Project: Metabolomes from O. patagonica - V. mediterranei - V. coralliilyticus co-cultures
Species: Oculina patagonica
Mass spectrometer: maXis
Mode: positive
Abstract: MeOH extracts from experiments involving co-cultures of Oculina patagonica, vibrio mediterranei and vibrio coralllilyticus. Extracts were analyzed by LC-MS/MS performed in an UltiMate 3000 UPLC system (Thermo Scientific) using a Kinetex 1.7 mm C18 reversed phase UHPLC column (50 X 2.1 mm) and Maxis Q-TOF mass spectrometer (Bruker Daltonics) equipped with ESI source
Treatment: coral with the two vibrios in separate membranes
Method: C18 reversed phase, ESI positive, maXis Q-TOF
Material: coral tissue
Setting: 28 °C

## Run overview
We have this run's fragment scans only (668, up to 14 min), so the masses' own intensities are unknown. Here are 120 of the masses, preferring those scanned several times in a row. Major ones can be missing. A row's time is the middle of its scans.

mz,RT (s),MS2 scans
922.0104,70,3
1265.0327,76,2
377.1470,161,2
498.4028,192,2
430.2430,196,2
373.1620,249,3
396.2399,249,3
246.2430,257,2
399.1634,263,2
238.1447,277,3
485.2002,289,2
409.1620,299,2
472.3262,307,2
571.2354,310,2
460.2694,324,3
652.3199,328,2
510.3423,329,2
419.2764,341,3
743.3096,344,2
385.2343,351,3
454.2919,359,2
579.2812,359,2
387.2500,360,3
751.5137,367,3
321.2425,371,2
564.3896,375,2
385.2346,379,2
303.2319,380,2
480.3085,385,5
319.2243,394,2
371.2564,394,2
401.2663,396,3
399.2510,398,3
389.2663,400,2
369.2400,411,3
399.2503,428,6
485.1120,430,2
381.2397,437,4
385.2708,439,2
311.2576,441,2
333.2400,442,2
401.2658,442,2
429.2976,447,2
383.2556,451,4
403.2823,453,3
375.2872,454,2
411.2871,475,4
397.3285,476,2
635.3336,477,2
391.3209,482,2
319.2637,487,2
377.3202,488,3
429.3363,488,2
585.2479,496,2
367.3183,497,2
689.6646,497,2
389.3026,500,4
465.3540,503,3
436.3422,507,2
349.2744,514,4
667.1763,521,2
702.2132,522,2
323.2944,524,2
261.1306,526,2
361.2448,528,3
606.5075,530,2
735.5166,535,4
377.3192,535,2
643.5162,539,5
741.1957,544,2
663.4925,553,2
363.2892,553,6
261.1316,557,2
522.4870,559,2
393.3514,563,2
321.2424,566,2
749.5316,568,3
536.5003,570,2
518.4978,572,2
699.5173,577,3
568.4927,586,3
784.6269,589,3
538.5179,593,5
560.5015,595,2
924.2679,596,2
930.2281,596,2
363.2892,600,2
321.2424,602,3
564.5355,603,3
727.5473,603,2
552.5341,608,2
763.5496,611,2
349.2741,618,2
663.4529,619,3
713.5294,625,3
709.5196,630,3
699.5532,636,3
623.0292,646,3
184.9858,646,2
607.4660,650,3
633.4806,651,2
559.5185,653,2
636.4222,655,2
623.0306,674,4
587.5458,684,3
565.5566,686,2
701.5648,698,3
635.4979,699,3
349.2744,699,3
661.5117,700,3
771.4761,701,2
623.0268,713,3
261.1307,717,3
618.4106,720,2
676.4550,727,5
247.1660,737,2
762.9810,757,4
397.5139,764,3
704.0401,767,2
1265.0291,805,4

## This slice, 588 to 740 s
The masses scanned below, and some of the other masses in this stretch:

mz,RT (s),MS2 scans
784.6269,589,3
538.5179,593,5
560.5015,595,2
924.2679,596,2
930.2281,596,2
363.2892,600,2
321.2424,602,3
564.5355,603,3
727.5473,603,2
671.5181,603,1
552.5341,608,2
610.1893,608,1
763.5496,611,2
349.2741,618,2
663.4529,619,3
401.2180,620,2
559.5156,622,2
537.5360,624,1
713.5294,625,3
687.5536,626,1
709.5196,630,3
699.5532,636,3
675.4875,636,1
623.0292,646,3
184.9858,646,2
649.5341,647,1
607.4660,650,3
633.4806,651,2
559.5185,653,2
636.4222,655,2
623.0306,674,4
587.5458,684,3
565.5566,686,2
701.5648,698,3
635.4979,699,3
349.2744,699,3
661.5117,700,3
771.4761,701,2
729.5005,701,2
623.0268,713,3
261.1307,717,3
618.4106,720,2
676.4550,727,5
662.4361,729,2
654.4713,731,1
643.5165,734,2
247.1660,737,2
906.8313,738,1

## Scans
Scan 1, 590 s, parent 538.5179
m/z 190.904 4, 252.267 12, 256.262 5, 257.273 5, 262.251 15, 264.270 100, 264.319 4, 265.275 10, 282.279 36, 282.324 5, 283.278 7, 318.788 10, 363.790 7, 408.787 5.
Level 3: Cer 18:1;O2/16:0 | C34H67NO3 | [M+H]+. Double-bond positions are not determined.
Peaks: 282.279: C18H36NO+; 264.270: C18H34N+; 262.251: C18H32N+; 256.262: C16H34NO+; 252.267: C17H34N+

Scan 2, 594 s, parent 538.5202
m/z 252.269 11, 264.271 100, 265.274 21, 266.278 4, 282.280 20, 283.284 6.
ceramide; Cer 18:1;O2/16:0; C34H67NO3; [M+H]+.
Peaks: 282.280: C18H36NO+; 264.271: C18H34N+; 252.269: C17H34N+

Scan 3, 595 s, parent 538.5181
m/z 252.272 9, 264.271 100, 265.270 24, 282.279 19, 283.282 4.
Lipid: Cer 18:1;O2/16:0 (C34H67NO3, [M+H]+).
Peaks: 282.279: C18H36NO+; 264.271: C18H34N+

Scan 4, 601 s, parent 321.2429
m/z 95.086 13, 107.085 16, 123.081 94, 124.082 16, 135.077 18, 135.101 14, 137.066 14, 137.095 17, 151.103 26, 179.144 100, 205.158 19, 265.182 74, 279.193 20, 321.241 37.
Composition C20H33O3+; not identified further.
Peaks: 321.241: C20H33O3+ precursor; 265.182: C16H25O3+ loss of C4H8; 205.158: C14H21O+ loss of C6H12O2; 179.144: C12H19O+ loss of C8H14O2; 137.095: C9H13O+ loss of C11H20O2; 135.101: C6H15O3+ loss of C14H18; 123.081: C8H11O+ loss of C12H22O2; 107.085: C8H11+; 95.086: C7H11+

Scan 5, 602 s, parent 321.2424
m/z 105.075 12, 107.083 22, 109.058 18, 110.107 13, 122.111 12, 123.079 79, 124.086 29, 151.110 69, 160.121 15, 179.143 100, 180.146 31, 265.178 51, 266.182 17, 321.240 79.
Composition C20H33O3+; not identified further.

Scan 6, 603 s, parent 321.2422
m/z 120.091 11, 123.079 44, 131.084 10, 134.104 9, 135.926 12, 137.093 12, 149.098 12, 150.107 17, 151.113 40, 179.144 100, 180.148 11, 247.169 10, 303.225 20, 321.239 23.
C20H33O3+; most likely C20H32O3 as [M+H]+. No structure assigned.
Peaks: 321.239: C20H33O3+ precursor; 247.169: C16H23O2+ loss of C4H10O; 179.144: C12H19O+ loss of C8H14O2; 131.084: C10H11+ loss of C10H22O3; 123.079: C8H11O+ loss of C12H22O2

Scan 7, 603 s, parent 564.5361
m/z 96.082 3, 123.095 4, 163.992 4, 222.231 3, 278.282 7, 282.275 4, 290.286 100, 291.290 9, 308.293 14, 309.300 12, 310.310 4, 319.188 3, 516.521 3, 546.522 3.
Tentatively the lipid Cer 36:2;O2 (C36H69NO3, [M+H]+).
Peaks: 310.310: C20H40NO+; 308.293: C20H38NO+; 290.286: C20H36N+; 278.282: C19H36N+

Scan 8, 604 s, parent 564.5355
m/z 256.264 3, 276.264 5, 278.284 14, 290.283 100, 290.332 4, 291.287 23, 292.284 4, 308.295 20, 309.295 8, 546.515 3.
C36H70NO3+; most likely C36H69NO3 as [M+H]+. No structure assigned. A better scan would help confirm this.
Peaks: 308.295: C20H38NO+; 290.283: C20H36N+; 278.284: C19H36N+

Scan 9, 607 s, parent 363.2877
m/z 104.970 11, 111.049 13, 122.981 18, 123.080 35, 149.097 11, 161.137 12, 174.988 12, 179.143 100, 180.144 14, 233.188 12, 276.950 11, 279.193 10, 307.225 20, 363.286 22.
Mass differences fit C4H8 to 307.225. Ranked ion formulas (unconfirmed): C23H39O3+ 0.49. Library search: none.

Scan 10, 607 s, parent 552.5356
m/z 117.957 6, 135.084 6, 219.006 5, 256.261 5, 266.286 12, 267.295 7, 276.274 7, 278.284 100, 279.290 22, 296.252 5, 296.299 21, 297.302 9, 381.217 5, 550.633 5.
C35H70NO3+; most likely C35H69NO3 as [M+H]+. No structure assigned. Likely class: Sphingolipids.
Peaks: 278.284: C19H36N+; 266.286: C18H36N+

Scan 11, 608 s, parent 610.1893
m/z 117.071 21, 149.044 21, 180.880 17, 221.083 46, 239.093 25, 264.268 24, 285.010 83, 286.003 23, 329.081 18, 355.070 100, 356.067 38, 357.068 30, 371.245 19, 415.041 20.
Reads as siloxane background ion. A better scan would help confirm this.

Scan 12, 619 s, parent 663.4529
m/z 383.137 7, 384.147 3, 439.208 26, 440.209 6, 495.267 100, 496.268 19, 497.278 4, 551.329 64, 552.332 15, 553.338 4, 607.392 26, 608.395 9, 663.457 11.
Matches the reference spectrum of Tris(2,4-di-tert-butylphenyl)phosphate. Formula C42H63O4P, ion [M+H]+, structure CC(C)(C)c1ccc(OP(=O)(Oc2ccc(C(C)(C)C)cc2C(C)(C)C)Oc2ccc(C(C)(C)C)cc2C(C)(C)C)c(C(C)(C)C)c1. Compound class: Organic acids and derivatives > Organic phosphoric acids and derivatives.
Peaks: 663.457: C42H64O4P+ precursor; 607.392: C38H56O4P+ loss of C4H8; 551.329: C34H48O4P+ loss of C8H16; 497.278: C30H42O4P+ loss of C12H22; 495.267: C30H40O4P+ loss of C12H24

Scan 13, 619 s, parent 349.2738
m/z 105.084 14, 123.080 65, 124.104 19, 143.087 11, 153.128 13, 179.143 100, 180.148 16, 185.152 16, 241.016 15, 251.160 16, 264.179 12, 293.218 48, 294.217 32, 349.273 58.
Best ion formula, uncertain: C22H37O3+.
Chance of each structure for C22H36O3 [M+H]+: 12,15-Epoxy-13,14-dimethyleicosa-10,12,14-trienoic acid, CCCCCc1oc(C=CCCCCCCCCC(=O)O)c(C)c1C: 0.17; CCCC=Cc1oc(CCCCCCCCCCC(=O)O)c(C)c1C: 0.10; something else: 0.73
Peaks: 349.273: C22H37O3+ precursor; 179.143: C12H19O+ loss of C10H18O2; 153.128: C10H17O+ loss of C12H20O2; 143.087: C11H11+; 123.080: C8H11O+

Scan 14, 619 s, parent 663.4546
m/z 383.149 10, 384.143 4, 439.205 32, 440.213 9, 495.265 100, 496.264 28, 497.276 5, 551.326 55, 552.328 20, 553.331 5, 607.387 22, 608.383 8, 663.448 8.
[M+H]+, C42H63O4P, CC(C)(C)c1ccc(OP(=O)(Oc2ccc(C(C)(C)C)cc2C(C)(C)C)Oc2ccc(C(C)(C)C)cc2C(C)(C)C)c(C(C)(C)C)c1, Tris(2,4-di-tert-butylphenyl)phosphate [level 2]. Class: Organic acids and derivatives > Organic phosphoric acids and derivatives.
Peaks: 663.448: C42H64O4P+ precursor; 607.387: C38H56O4P+ loss of C4H8; 551.326: C34H48O4P+ loss of C8H16; 495.265: C30H40O4P+ loss of C12H24; 439.205: C26H32O4P+

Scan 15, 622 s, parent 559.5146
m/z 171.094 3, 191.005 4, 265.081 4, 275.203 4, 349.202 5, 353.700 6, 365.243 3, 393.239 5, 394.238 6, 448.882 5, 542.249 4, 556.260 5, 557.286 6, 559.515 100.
Best ion formula, uncertain: C34H68N2NaO2+. This ion alone may not settle the call.

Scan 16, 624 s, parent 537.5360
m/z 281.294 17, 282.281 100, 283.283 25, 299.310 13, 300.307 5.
Tentatively N-[2-(hexadecanoylamino)ethyl]hexadecanamide, CCCCCCCCCCCCCCCC(=O)NCCNC(=O)CCCCCCCCCCCCCCC or a related isomer (C34H68N2O2, [M+H]+). Likely class: Fatty Acyls. A better scan would help confirm this.
Peaks: 282.281: C18H36NO+; 281.294: C18H37N2+

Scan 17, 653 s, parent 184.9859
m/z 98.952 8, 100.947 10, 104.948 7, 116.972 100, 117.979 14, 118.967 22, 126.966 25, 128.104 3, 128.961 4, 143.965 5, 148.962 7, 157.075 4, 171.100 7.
Reads as inorganic or metal-containing ion.

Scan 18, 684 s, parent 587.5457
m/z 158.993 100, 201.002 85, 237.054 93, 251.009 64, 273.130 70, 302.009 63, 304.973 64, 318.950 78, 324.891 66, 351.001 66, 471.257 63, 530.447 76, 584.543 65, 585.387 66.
Best ion formula, uncertain: C36H72N2NaO2+. This ion alone may not settle the call.

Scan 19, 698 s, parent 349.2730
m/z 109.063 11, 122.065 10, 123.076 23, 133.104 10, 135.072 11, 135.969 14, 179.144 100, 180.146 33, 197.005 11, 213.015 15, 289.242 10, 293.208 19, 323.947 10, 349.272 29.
Composition C22H37O3+; not identified further. A better scan would help confirm this. Much of the strong signal is not assigned to this ion.

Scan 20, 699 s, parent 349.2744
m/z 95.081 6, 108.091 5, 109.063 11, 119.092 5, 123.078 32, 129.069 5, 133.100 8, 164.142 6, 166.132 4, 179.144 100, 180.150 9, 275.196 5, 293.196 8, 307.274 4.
C22H37O3+; most likely C22H36O3 as [M+H]+. No structure assigned. A better scan would help confirm this.
Chance of each structure for C22H36O3 [M+H]+: 12,15-Epoxy-13,14-dimethyleicosa-10,12,14-trienoic acid, CCCCCc1oc(C=CCCCCCCCCC(=O)O)c(C)c1C: 0.34; something else: 0.66
Peaks: 179.144: C12H19O+ loss of C10H18O2; 133.100: C10H13+

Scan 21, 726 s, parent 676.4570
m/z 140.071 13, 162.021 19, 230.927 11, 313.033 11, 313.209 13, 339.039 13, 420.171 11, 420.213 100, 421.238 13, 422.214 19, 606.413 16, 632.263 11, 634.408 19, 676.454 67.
Mass differences fit C3H6 to 634.408. No confident formula. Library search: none.

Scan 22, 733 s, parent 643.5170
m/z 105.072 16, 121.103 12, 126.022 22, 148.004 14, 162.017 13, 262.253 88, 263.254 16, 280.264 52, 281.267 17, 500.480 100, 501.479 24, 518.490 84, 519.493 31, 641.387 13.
Best ion formula, uncertain: C36H72N2O5P+.
Peaks: 518.490: C34H64NO2+ loss of C2H8NO3P; 280.264: C18H34NO+; 262.253: C18H32N+

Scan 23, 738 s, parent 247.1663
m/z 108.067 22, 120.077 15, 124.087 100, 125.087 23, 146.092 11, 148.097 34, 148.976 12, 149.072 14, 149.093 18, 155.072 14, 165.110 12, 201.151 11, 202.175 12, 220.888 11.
Composition C12H19N6+; not identified further. A better scan would help confirm this.

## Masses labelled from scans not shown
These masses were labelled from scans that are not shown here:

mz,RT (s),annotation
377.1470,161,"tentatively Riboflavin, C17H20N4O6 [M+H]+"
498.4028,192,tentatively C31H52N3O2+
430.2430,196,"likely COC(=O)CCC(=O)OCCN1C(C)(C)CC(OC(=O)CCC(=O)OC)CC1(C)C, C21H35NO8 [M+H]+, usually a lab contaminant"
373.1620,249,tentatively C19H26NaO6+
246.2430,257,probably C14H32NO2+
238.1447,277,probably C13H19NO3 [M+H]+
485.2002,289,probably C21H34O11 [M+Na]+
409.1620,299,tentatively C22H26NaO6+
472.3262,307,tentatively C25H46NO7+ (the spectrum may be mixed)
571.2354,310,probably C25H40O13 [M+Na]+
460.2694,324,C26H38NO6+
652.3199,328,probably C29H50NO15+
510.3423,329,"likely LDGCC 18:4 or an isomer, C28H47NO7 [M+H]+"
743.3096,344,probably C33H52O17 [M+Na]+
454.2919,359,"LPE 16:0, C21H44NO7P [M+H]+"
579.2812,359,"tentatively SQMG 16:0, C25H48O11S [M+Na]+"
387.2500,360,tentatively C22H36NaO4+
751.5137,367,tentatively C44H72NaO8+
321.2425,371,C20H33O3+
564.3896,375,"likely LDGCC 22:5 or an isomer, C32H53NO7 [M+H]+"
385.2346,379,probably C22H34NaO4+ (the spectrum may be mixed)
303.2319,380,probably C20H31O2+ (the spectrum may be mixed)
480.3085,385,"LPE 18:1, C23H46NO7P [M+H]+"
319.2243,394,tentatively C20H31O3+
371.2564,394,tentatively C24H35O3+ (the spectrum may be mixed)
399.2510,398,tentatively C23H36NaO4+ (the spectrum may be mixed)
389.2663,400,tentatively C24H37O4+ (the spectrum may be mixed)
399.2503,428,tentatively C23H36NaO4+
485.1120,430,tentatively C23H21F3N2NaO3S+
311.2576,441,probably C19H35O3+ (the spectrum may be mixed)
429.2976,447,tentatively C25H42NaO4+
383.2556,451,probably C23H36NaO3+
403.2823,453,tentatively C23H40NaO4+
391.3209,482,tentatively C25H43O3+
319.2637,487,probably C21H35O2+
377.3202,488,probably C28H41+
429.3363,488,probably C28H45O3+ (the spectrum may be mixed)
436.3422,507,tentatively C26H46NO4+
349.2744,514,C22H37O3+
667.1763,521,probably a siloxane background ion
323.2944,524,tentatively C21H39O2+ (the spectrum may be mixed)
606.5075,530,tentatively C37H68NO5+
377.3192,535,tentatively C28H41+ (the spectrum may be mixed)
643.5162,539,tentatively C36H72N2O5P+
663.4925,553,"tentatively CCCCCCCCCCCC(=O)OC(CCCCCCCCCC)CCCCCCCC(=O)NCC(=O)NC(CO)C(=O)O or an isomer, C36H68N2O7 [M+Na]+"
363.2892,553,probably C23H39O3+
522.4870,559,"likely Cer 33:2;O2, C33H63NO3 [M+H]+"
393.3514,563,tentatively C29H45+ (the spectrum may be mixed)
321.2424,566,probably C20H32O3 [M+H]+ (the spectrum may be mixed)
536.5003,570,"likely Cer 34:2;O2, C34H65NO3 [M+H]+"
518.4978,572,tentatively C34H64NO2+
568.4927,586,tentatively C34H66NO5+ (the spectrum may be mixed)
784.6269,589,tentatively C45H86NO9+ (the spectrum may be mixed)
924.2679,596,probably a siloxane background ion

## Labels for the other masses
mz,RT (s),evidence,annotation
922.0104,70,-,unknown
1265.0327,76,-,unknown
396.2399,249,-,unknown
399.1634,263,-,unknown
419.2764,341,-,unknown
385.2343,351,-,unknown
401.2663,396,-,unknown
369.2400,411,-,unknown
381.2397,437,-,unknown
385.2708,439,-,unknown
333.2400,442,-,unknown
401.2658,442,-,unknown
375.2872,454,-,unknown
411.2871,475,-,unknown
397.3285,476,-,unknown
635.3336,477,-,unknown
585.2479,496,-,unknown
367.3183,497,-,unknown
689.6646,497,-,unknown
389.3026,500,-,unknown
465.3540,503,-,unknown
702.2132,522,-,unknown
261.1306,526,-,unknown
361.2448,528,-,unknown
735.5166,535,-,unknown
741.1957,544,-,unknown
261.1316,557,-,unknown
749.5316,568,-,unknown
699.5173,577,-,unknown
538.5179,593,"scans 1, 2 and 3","Cer 18:1;O2/16:0, C34H67NO3 [M+H]+"
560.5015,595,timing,probably [M+Na]+ of the molecule that gives 538.5179 (Cer 18:1;O2/16:0)
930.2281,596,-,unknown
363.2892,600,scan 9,unknown
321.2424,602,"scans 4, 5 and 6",probably C20H32O3 [M+H]+
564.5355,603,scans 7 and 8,"tentatively Cer 36:2;O2, C36H69NO3 [M+H]+"
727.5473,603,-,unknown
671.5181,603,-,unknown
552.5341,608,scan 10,probably C35H69NO3 [M+H]+
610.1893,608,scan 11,probably a siloxane background ion
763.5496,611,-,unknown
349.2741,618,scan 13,tentatively C22H37O3+
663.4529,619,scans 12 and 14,"putatively Tris(2,4-di-tert-butylphenyl)phosphate, C42H63O4P [M+H]+, usually a lab contaminant"
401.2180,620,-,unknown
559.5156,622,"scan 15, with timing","probably [M+Na]+ of the molecule that gives 537.5360 (tentatively N-[2-(hexadecanoylamino)ethyl]hexadecanamide or an isomer), usually a lab contaminant"
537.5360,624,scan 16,"tentatively N-[2-(hexadecanoylamino)ethyl]hexadecanamide or an isomer, C34H68N2O2 [M+H]+, usually a lab contaminant"
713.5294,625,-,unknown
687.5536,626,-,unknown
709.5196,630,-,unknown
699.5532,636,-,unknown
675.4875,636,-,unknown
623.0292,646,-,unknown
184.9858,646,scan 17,probably an inorganic or metal-containing ion
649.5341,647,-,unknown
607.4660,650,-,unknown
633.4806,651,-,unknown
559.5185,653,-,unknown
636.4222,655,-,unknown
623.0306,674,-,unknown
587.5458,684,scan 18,tentatively C36H72N2NaO2+
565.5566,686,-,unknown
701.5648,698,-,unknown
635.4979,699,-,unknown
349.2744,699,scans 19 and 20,probably C22H36O3 [M+H]+
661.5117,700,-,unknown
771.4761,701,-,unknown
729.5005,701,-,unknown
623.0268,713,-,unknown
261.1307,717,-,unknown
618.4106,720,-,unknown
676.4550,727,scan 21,unknown
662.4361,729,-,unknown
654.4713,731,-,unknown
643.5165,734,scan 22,tentatively C36H72N2O5P+
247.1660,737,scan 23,probably C12H19N6+
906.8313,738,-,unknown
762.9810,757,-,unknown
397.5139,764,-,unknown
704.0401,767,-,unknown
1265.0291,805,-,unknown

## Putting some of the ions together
- At 593 s, 2 masses probably come from one molecule, Cer 18:1;O2/16:0 (C34H67NO3): 538.5179 [M+H]+ and 560.5015 [M+Na]+.
- At 624 s, 2 masses probably come from one molecule, tentatively N-[2-(hexadecanoylamino)ethyl]hexadecanamide or an isomer (C34H68N2O2), usually a lab contaminant: 537.5360 [M+H]+ and 559.5156 [M+Na]+.